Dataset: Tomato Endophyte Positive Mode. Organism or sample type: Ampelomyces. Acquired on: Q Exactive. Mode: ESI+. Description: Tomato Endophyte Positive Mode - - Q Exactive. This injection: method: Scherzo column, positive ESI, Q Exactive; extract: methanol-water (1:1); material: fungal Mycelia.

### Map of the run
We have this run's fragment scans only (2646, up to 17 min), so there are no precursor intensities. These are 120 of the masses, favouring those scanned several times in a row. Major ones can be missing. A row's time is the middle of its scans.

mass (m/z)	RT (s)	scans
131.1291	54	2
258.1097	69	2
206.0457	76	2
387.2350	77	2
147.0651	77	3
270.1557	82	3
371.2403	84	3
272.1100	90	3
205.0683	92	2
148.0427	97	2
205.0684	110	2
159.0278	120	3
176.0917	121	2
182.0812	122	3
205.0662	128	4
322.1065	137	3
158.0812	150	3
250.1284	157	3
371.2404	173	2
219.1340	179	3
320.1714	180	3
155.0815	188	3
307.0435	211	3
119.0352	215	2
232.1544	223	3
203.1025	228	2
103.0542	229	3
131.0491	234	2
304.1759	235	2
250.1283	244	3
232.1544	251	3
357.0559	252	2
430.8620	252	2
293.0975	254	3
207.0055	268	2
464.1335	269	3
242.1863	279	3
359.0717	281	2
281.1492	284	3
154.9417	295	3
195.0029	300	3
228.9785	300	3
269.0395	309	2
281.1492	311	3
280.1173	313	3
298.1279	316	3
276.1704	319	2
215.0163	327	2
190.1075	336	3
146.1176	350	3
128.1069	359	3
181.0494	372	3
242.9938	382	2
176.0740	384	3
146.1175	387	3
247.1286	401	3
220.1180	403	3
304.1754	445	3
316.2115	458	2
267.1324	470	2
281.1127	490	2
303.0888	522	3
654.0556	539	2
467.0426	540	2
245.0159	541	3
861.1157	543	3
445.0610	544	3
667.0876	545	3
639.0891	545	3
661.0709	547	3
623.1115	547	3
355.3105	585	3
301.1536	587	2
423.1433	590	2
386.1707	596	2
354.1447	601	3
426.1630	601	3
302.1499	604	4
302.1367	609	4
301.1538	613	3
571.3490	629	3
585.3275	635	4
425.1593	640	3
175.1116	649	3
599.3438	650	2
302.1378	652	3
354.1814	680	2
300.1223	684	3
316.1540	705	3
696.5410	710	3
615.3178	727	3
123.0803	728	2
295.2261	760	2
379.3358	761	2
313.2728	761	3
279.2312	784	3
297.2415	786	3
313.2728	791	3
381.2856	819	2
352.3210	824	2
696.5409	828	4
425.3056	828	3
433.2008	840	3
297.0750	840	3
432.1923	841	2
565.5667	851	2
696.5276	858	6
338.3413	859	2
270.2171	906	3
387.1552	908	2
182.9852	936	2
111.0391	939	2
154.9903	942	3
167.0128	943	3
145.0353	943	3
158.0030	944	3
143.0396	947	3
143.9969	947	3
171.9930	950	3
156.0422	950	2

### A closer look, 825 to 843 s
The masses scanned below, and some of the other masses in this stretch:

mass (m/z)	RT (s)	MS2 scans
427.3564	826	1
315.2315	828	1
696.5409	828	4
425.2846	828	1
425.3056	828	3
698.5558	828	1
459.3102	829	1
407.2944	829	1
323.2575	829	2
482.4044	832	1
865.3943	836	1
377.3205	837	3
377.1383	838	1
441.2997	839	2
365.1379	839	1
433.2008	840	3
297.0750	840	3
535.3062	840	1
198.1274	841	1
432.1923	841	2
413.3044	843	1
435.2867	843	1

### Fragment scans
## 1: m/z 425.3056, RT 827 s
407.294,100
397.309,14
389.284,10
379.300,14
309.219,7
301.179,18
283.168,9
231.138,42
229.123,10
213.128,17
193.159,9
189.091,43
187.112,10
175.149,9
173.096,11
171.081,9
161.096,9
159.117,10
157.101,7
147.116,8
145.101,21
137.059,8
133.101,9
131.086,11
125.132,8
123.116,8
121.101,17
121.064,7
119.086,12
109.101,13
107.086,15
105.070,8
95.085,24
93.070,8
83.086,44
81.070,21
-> Ion formula C28H41O3+; adduct and structure open.
Annotated peaks: 81.070 = C6H9+; 83.086 = C6H11+; 93.070 = C7H9+; 95.085 = C7H11+; 105.070 = C8H9+; 107.086 = C8H11+; 109.101 = C8H13+; 119.086 = C9H11+; 121.064 = C8H9O+; 121.101 = C9H13+; 123.116 = C9H15+; 125.132 = C9H17+; 131.086 = C10H11+; 133.101 = C10H13+; 137.059 = C8H9O2+; 145.101 = C11H13+; 147.116 = C11H15+; 157.101 = C12H13+; 159.117 = C12H15+; 161.096 = C11H13O+; 171.081 = C12H11O+; 173.096 = C12H13O+; 175.149 = C13H19+; 187.112 = C13H15O+; 189.091 = C12H13O2+; 193.159 = C13H21O+; 213.128 = C15H17O+; 229.123 = C15H17O2+; 231.138 = C15H19O2+; 283.168 = C19H23O2+; 301.179 = C19H25O3+; 379.300 = C27H39O+; 389.284 = C28H37O+; 397.309 = C27H41O2+; 407.294 = C28H39O2+

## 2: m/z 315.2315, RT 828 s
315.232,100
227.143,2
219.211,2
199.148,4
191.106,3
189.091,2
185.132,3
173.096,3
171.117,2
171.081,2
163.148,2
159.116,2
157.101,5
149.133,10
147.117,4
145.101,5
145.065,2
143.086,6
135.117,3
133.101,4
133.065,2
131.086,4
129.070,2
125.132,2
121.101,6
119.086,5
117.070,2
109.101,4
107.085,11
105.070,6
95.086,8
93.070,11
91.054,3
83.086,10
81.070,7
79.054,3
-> Ion formula C21H31O2+; adduct and structure open.
Annotated peaks: 79.054 = C6H7+; 81.070 = C6H9+; 83.086 = C6H11+; 91.054 = C7H7+; 93.070 = C7H9+; 95.086 = C7H11+; 105.070 = C8H9+; 107.085 = C8H11+; 109.101 = C8H13+; 117.070 = C9H9+; 119.086 = C9H11+; 121.101 = C9H13+; 125.132 = C9H17+; 129.070 = C10H9+; 131.086 = C10H11+; 133.065 = C9H9O+; 133.101 = C10H13+; 135.117 = C10H15+; 143.086 = C11H11+; 145.065 = C10H9O+; 145.101 = C11H13+; 147.117 = C11H15+; 149.133 = C11H17+; 157.101 = C12H13+; 159.116 = C12H15+; 163.148 = C12H19+; 171.081 = C12H11O+; 171.117 = C13H15+; 173.096 = C12H13O+; 185.132 = C14H17+; 189.091 = C12H13O2+; 191.106 = C12H15O2+; 199.148 = C15H19+; 219.211 = C16H27+; 227.143 = C16H19O+; 315.232 = C21H31O2+ precursor

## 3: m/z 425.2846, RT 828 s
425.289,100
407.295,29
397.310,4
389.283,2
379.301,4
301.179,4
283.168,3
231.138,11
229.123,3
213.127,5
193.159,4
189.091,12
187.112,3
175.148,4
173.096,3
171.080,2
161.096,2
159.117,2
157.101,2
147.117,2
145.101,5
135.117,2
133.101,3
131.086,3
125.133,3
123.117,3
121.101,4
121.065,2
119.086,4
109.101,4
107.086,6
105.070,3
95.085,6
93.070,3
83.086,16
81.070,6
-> By mass alone: 159.117 C12H15+, 157.101 C12H13+, 147.117 C11H15+, 145.101 C11H13+, 135.117 C10H15+, 133.101 C10H13+, 131.086 C10H11+, 125.133 C9H17+, 123.117 C9H15+, 121.101 C9H13+, 121.065 C8H9O+, 119.086 C9H11+, 109.101 C8H13+, 107.086 C8H11+, 105.070 C8H9+, 95.085 C7H11+, 93.070 C7H9+, 83.086 C6H11+, 81.070 C6H9+.

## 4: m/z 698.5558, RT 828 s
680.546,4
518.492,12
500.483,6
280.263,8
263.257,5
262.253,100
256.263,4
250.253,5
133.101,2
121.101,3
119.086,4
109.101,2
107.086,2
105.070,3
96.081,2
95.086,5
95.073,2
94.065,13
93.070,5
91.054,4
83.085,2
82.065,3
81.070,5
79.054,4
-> Likely formula C40H75NO8 ([M+H]+, ion C40H76NO8+). Class: Sphingolipids.
Annotated peaks: 81.070 = C6H9+; 91.054 = C7H7+; 93.070 = C7H9+; 94.065 = C6H8N+; 95.086 = C7H11+; 250.253 = C17H32N+; 262.253 = C18H32N+; 280.263 = C18H34NO+; 500.483 = C34H62NO+; 518.492 = C34H64NO2+; 680.546 = C40H74NO7+

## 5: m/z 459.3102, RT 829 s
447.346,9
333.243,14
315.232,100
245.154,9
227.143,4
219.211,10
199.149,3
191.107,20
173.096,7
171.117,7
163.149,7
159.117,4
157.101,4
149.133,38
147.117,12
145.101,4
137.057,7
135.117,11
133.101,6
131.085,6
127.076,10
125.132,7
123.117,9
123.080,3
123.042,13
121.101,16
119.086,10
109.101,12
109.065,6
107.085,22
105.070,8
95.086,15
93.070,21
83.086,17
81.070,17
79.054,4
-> [M+H]+ of C28H42O5; a weak lead is Chaxine B, CC(C)C(C)C=CC(C)C1CCC2C(=CC(=O)OC3(C)CCC(O)CC3=O)C(=O)CCC21C or something close to it.
Annotated peaks: 81.070 = C6H9+; 83.086 = C6H11+; 93.070 = C7H9+; 95.086 = C7H11+; 105.070 = C8H9+; 107.085 = C8H11+; 109.065 = C7H9O+; 109.101 = C8H13+; 119.086 = C9H11+; 121.101 = C9H13+; 123.117 = C9H15+; 125.132 = C9H17+; 127.076 = C7H11O2+; 131.085 = C10H11+; 133.101 = C10H13+; 135.117 = C10H15+; 145.101 = C11H13+; 147.117 = C11H15+; 149.133 = C11H17+; 163.149 = C12H19+; 171.117 = C13H15+; 173.096 = C12H13O+; 191.107 = C12H15O2+; 219.211 = C16H27+; 245.154 = C16H21O2+; 315.232 = C21H31O2+; 333.243 = C21H33O3+
Ranked candidates for C28H42O5 [M+H]+: 34% Chaxine B, CC(C)C(C)C=CC(C)C1CCC2C(=CC(=O)OC3(C)CCC(O)CC3=O)C(=O)CCC21C; 11% CC(C)C(C)C=CC(C)C1CCC2C(=CC(=O)OC3CCC(C)(O)C(=O)C3)C(=O)CCC21C; 55% not listed

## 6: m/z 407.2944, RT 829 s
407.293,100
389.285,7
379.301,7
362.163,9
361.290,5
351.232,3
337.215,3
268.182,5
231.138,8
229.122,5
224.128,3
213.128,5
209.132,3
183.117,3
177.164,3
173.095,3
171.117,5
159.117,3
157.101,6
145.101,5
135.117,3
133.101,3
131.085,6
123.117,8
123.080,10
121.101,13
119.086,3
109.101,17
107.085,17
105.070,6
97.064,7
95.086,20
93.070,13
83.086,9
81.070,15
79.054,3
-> Ion formula C28H39O2+; adduct and structure open. This ion alone may not settle the call.
Annotated peaks: 79.054 = C6H7+; 81.070 = C6H9+; 83.086 = C6H11+; 93.070 = C7H9+; 95.086 = C7H11+; 97.064 = C6H9O+; 105.070 = C8H9+; 107.085 = C8H11+; 109.101 = C8H13+; 119.086 = C9H11+; 121.101 = C9H13+; 123.080 = C8H11O+; 123.117 = C9H15+; 131.085 = C10H11+; 133.101 = C10H13+; 135.117 = C10H15+; 145.101 = C11H13+; 157.101 = C12H13+; 159.117 = C12H15+; 171.117 = C13H15+; 173.095 = C12H13O+; 177.164 = C13H21+; 183.117 = C14H15+; 209.132 = C16H17+; 213.128 = C15H17O+; 229.122 = C15H17O2+; 231.138 = C15H19O2+; 268.182 = C19H24O+•; 337.215 = C23H29O2+; 351.232 = C24H31O2+; 361.290 = C27H37+; 379.301 = C27H39O+; 389.285 = C28H37O+; 407.293 = C28H39O2+ precursor

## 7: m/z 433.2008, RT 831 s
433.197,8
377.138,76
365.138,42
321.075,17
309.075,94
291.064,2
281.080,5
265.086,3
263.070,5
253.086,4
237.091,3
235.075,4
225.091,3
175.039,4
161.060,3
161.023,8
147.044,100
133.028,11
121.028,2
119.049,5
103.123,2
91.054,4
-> [M+H]+ of C27H28O5; a weak lead is aspulvinone H, CC(C)=CCc1cc(C=C2OC(=O)C(c3ccc(O)c(CC=C(C)C)c3)=C2O)ccc1O or something close to it.
Annotated peaks: 119.049 = C8H7O+; 133.028 = C8H5O2+; 147.044 = C9H7O2+; 161.023 = C9H5O3+; 235.075 = C16H11O2+; 253.086 = C16H13O3+; 263.070 = C17H11O3+; 281.080 = C17H13O4+; 309.075 = C18H13O5+; 321.075 = C19H13O5+; 365.138 = C22H21O5+; 377.138 = C23H21O5+; 433.197 = C27H29O5+ precursor
Ranked candidates for C27H28O5 [M+H]+: 24% aspulvinone H, CC(C)=CCc1cc(C=C2OC(=O)C(c3ccc(O)c(CC=C(C)C)c3)=C2O)ccc1O; 76% not listed

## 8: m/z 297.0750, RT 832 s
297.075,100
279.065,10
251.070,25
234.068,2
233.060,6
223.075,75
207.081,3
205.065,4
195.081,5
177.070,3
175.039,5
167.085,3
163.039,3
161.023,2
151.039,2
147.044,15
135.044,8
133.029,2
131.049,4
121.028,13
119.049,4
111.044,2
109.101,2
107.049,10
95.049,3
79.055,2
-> Level 3: C17H12O5 | [M+H]+ | O=C1OC(=Cc2ccc(O)cc2)C(=O)C1c1ccc(O)cc1 or isomer.
Annotated peaks: 107.049 = C7H7O+; 119.049 = C8H7O+; 121.028 = C7H5O2+; 131.049 = C9H7O+; 133.029 = C8H5O2+; 135.044 = C8H7O2+; 147.044 = C9H7O2+; 151.039 = C8H7O3+; 161.023 = C9H5O3+; 163.039 = C9H7O3+; 167.085 = C13H11+; 175.039 = C10H7O3+; 177.070 = C14H9+; 195.081 = C14H11O+; 205.065 = C15H9O+; 207.081 = C15H11O+; 223.075 = C15H11O2+; 233.060 = C16H9O2+; 251.070 = C16H11O3+; 279.065 = C17H11O4+; 297.075 = C17H13O5+ precursor

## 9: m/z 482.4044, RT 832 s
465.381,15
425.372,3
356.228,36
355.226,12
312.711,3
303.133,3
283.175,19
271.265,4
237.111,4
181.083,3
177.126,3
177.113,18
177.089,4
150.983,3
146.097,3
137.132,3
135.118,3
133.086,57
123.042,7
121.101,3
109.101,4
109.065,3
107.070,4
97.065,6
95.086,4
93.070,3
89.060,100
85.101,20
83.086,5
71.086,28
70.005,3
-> Likely formula C25H52O7 ([M+NH4]+, ion C25H56NO7+). Class: Organooxygen compounds.
Annotated peaks: 71.086 = C5H11+; 83.086 = C6H11+; 85.101 = C6H13+; 97.065 = C6H9O+; 107.070 = C4H11O3+; 109.101 = C8H13+; 283.175 = C12H27O7+; 465.381 = C25H53O7+
Ranked candidates for C25H52O7 [M+NH4]+: 48% CCCCCCCCCCCCCOCCOCCOCCOCCOCCOCCO; 52% not listed

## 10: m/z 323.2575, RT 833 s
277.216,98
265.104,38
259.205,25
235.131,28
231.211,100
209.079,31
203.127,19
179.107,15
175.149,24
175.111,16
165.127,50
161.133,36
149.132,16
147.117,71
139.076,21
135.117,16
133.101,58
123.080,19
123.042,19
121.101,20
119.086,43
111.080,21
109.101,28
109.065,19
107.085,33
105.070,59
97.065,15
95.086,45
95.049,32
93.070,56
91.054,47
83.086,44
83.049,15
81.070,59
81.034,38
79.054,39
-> Tentatively the lipid FA 18:3;O ethyl ester (C20H34O3, [M+H]+).
Annotated peaks: 79.054 = C6H7+; 81.034 = C5H5O+; 81.070 = C6H9+; 83.049 = C5H7O+; 83.086 = C6H11+; 91.054 = C7H7+; 93.070 = C7H9+; 95.049 = C6H7O+; 95.086 = C7H11+; 97.065 = C6H9O+; 105.070 = C8H9+; 107.085 = C8H11+; 109.065 = C7H9O+; 109.101 = C8H13+; 111.080 = C7H11O+; 119.086 = C9H11+; 121.101 = C9H13+; 123.080 = C8H11O+; 133.101 = C10H13+; 135.117 = C10H15+; 139.076 = C8H11O2+; 147.117 = C11H15+; 149.132 = C11H17+; 161.133 = C12H17+; 165.127 = C11H17O+; 175.111 = C12H15O+; 175.149 = C13H19+; 179.107 = C11H15O2+; 231.211 = C17H27+; 259.205 = C18H27O+; 277.216 = C18H29O2+

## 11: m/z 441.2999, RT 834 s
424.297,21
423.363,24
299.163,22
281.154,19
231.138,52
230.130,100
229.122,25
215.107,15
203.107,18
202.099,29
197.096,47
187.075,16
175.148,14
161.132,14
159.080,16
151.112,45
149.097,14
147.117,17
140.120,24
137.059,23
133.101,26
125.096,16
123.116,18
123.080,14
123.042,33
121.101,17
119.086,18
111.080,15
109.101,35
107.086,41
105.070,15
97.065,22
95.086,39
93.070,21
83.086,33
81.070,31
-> Tentative composition C28H41O4+.
Annotated peaks: 81.070 = C6H9+; 83.086 = C6H11+; 93.070 = C7H9+; 95.086 = C7H11+; 97.065 = C6H9O+; 105.070 = C8H9+; 107.086 = C8H11+; 109.101 = C8H13+; 111.080 = C7H11O+; 119.086 = C9H11+; 121.101 = C9H13+; 123.080 = C8H11O+; 123.116 = C9H15+; 125.096 = C8H13O+; 133.101 = C10H13+; 147.117 = C11H15+; 149.097 = C10H13O+; 151.112 = C10H15O+; 159.080 = C11H11O+; 161.132 = C12H17+; 175.148 = C13H19+; 187.075 = C12H11O2+; 197.096 = C14H13O+; 202.099 = C13H14O2+•; 203.107 = C13H15O2+; 215.107 = C14H15O2+; 229.122 = C15H17O2+; 230.130 = C15H18O2+•; 231.138 = C15H19O2+; 281.154 = C19H21O2+; 424.297 = C28H40O3+•

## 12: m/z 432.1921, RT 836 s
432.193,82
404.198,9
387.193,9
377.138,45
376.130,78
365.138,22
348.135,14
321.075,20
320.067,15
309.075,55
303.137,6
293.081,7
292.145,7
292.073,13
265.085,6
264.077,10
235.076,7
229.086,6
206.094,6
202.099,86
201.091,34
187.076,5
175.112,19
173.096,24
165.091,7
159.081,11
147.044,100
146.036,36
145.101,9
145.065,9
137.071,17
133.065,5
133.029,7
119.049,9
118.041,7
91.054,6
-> Formula candidates: C25H26N3O4+ 0.34. Mass differences fit C4H8 to 376.130. By mass alone: 145.101 C11H13+, 137.071 C7H9N2O+, 91.054 C7H7+.

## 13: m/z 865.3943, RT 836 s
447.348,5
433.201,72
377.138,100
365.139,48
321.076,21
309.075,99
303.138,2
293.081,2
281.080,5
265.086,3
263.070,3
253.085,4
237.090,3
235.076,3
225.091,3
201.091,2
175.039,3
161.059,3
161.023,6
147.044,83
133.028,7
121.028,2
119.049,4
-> Appears at about the same time as scan 7, and the two masses fit one molecule, C27H28O5, as [M+H]+ there and [2M+H]+ here. That would make the ion C54H57O10+.
Annotated peaks: 133.028 = C8H5O2+; 147.044 = C9H7O2+; 161.023 = C9H5O3+; 253.085 = C16H13O3+; 281.080 = C17H13O4+; 309.075 = C18H13O5+; 321.076 = C19H13O5+; 365.139 = C22H21O5+; 377.138 = C23H21O5+; 433.201 = C27H29O5+

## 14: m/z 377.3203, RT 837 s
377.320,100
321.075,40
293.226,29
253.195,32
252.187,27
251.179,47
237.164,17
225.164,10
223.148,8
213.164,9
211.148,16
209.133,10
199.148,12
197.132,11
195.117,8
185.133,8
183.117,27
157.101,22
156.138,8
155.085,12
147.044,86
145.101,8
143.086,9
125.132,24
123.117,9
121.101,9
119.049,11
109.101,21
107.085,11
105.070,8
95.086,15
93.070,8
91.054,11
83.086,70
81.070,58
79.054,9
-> Ion formula C28H41+; adduct and structure open. Class: Steroids and steroid derivatives.
Annotated peaks: 79.054 = C6H7+; 81.070 = C6H9+; 83.086 = C6H11+; 91.054 = C7H7+; 93.070 = C7H9+; 95.086 = C7H11+; 105.070 = C8H9+; 107.085 = C8H11+; 109.101 = C8H13+; 121.101 = C9H13+; 123.117 = C9H15+; 125.132 = C9H17+; 143.086 = C11H11+; 145.101 = C11H13+; 155.085 = C12H11+; 157.101 = C12H13+; 183.117 = C14H15+; 185.133 = C14H17+; 195.117 = C15H15+; 197.132 = C15H17+; 199.148 = C15H19+; 209.133 = C16H17+; 211.148 = C16H19+; 213.164 = C16H21+; 223.148 = C17H19+; 225.164 = C17H21+; 237.164 = C18H21+; 251.179 = C19H23+; 252.187 = C19H24+•; 253.195 = C19H25+; 293.226 = C22H29+; 377.320 = C28H41+ precursor
Ranked candidates: 10% CC(C)C(C)C=CC(C)C1CCC2C3=CC=C4C=CCCC4(C)C3=CCC21C as [M+H]+; 3% 1alpha-hydroxyvitamin D2, C=C1C(=CC=C2CCCC3(C)C2CCC3C(C)C=CC(C)C(C)C)CC(O)CC1O as [M+H-2H2O]+; 87% not listed

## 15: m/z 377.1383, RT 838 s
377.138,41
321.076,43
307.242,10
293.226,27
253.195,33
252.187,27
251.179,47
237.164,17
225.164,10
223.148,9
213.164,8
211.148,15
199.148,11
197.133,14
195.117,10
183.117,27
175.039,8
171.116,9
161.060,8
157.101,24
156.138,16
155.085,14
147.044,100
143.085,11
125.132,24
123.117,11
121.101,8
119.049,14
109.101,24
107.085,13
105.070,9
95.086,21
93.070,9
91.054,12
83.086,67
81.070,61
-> Mass differences fit C4H8 to 321.076. By mass alone: 157.101 C12H13+, 156.138 C9H18NO+, 155.085 C12H11+, 143.085 C11H11+, 125.132 C9H17+, 123.117 C9H15+, 121.101 C9H13+, 109.101 C8H13+, 107.085 C8H11+, 105.070 C8H9+, 95.086 C7H11+, 93.070 C7H9+, 91.054 C7H7+, 83.086 C6H11+, 81.070 C6H9+.

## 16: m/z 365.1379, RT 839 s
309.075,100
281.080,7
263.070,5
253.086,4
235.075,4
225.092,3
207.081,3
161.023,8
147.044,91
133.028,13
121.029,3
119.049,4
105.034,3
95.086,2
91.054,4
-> [M+H]+ of C22H20O5; a weak lead is CC(C)=CCc1cc(C=C2OC(=O)C(c3ccc(O)cc3)=C2O)ccc1O or something close to it.
Annotated peaks: 91.054 = C7H7+; 119.049 = C8H7O+; 133.028 = C8H5O2+; 147.044 = C9H7O2+; 161.023 = C9H5O3+; 263.070 = C17H11O3+; 281.080 = C17H13O4+; 309.075 = C18H13O5+
Ranked candidates for C22H20O5 [M+H]+: 15% CC(C)=CCc1cc(C=C2OC(=O)C(c3ccc(O)cc3)=C2O)ccc1O; 6% CC(C)=CCc1ccc(C2=C(O)C(=Cc3ccc(O)cc3)OC2=O)cc1O; 79% not listed

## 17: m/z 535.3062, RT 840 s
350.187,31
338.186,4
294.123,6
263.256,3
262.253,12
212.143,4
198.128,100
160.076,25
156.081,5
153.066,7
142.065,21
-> Formula candidates: C34H39N4O2+ 0.15. By mass alone: 153.066 C7H9N2O2+, 142.065 C10H8N+.

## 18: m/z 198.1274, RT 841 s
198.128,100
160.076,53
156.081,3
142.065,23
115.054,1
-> Ion formula C14H16N+; adduct and structure open.

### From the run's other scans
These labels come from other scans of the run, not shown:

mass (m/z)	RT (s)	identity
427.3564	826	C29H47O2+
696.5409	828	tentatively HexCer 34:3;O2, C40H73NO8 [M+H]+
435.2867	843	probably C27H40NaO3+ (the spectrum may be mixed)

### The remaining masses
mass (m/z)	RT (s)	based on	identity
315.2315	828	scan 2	C21H31O2+
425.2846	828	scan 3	unassigned
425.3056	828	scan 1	C28H41O3+
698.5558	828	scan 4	probably C40H75NO8 [M+H]+
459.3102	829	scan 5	tentatively Chaxine B or an isomer, C28H42O5 [M+H]+
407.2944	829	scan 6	probably C28H39O2+
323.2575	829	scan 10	tentatively FA 18:3;O ethyl ester, C20H34O3 [M+H]+
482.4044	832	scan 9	probably C25H52O7 [M+NH4]+
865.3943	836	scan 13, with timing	probably [2M+H]+ of the molecule that gives 433.2008 (tentatively aspulvinone H or an isomer)
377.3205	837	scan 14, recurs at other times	C28H41+ (perhaps background, or a peak's tail)
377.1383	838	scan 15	unassigned
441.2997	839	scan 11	tentatively C28H41O4+
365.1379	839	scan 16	tentatively CC(C)=CCc1cc(C=C2OC(=O)C(c3ccc(O)cc3)=C2O)ccc1O or an isomer, C22H20O5 [M+H]+
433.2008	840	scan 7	tentatively aspulvinone H or an isomer, C27H28O5 [M+H]+
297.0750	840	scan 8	tentatively O=C1OC(=Cc2ccc(O)cc2)C(=O)C1c1ccc(O)cc1 or an isomer, C17H12O5 [M+H]+
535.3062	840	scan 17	unassigned
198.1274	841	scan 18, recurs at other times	probably C14H16N+ (perhaps background, or a peak's tail)
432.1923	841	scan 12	unassigned
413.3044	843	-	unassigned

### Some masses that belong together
- At 840 s, 2 masses probably come from one molecule, tentatively aspulvinone H or an isomer (C27H28O5): 433.2008 [M+H]+ and 865.3943 [2M+H]+.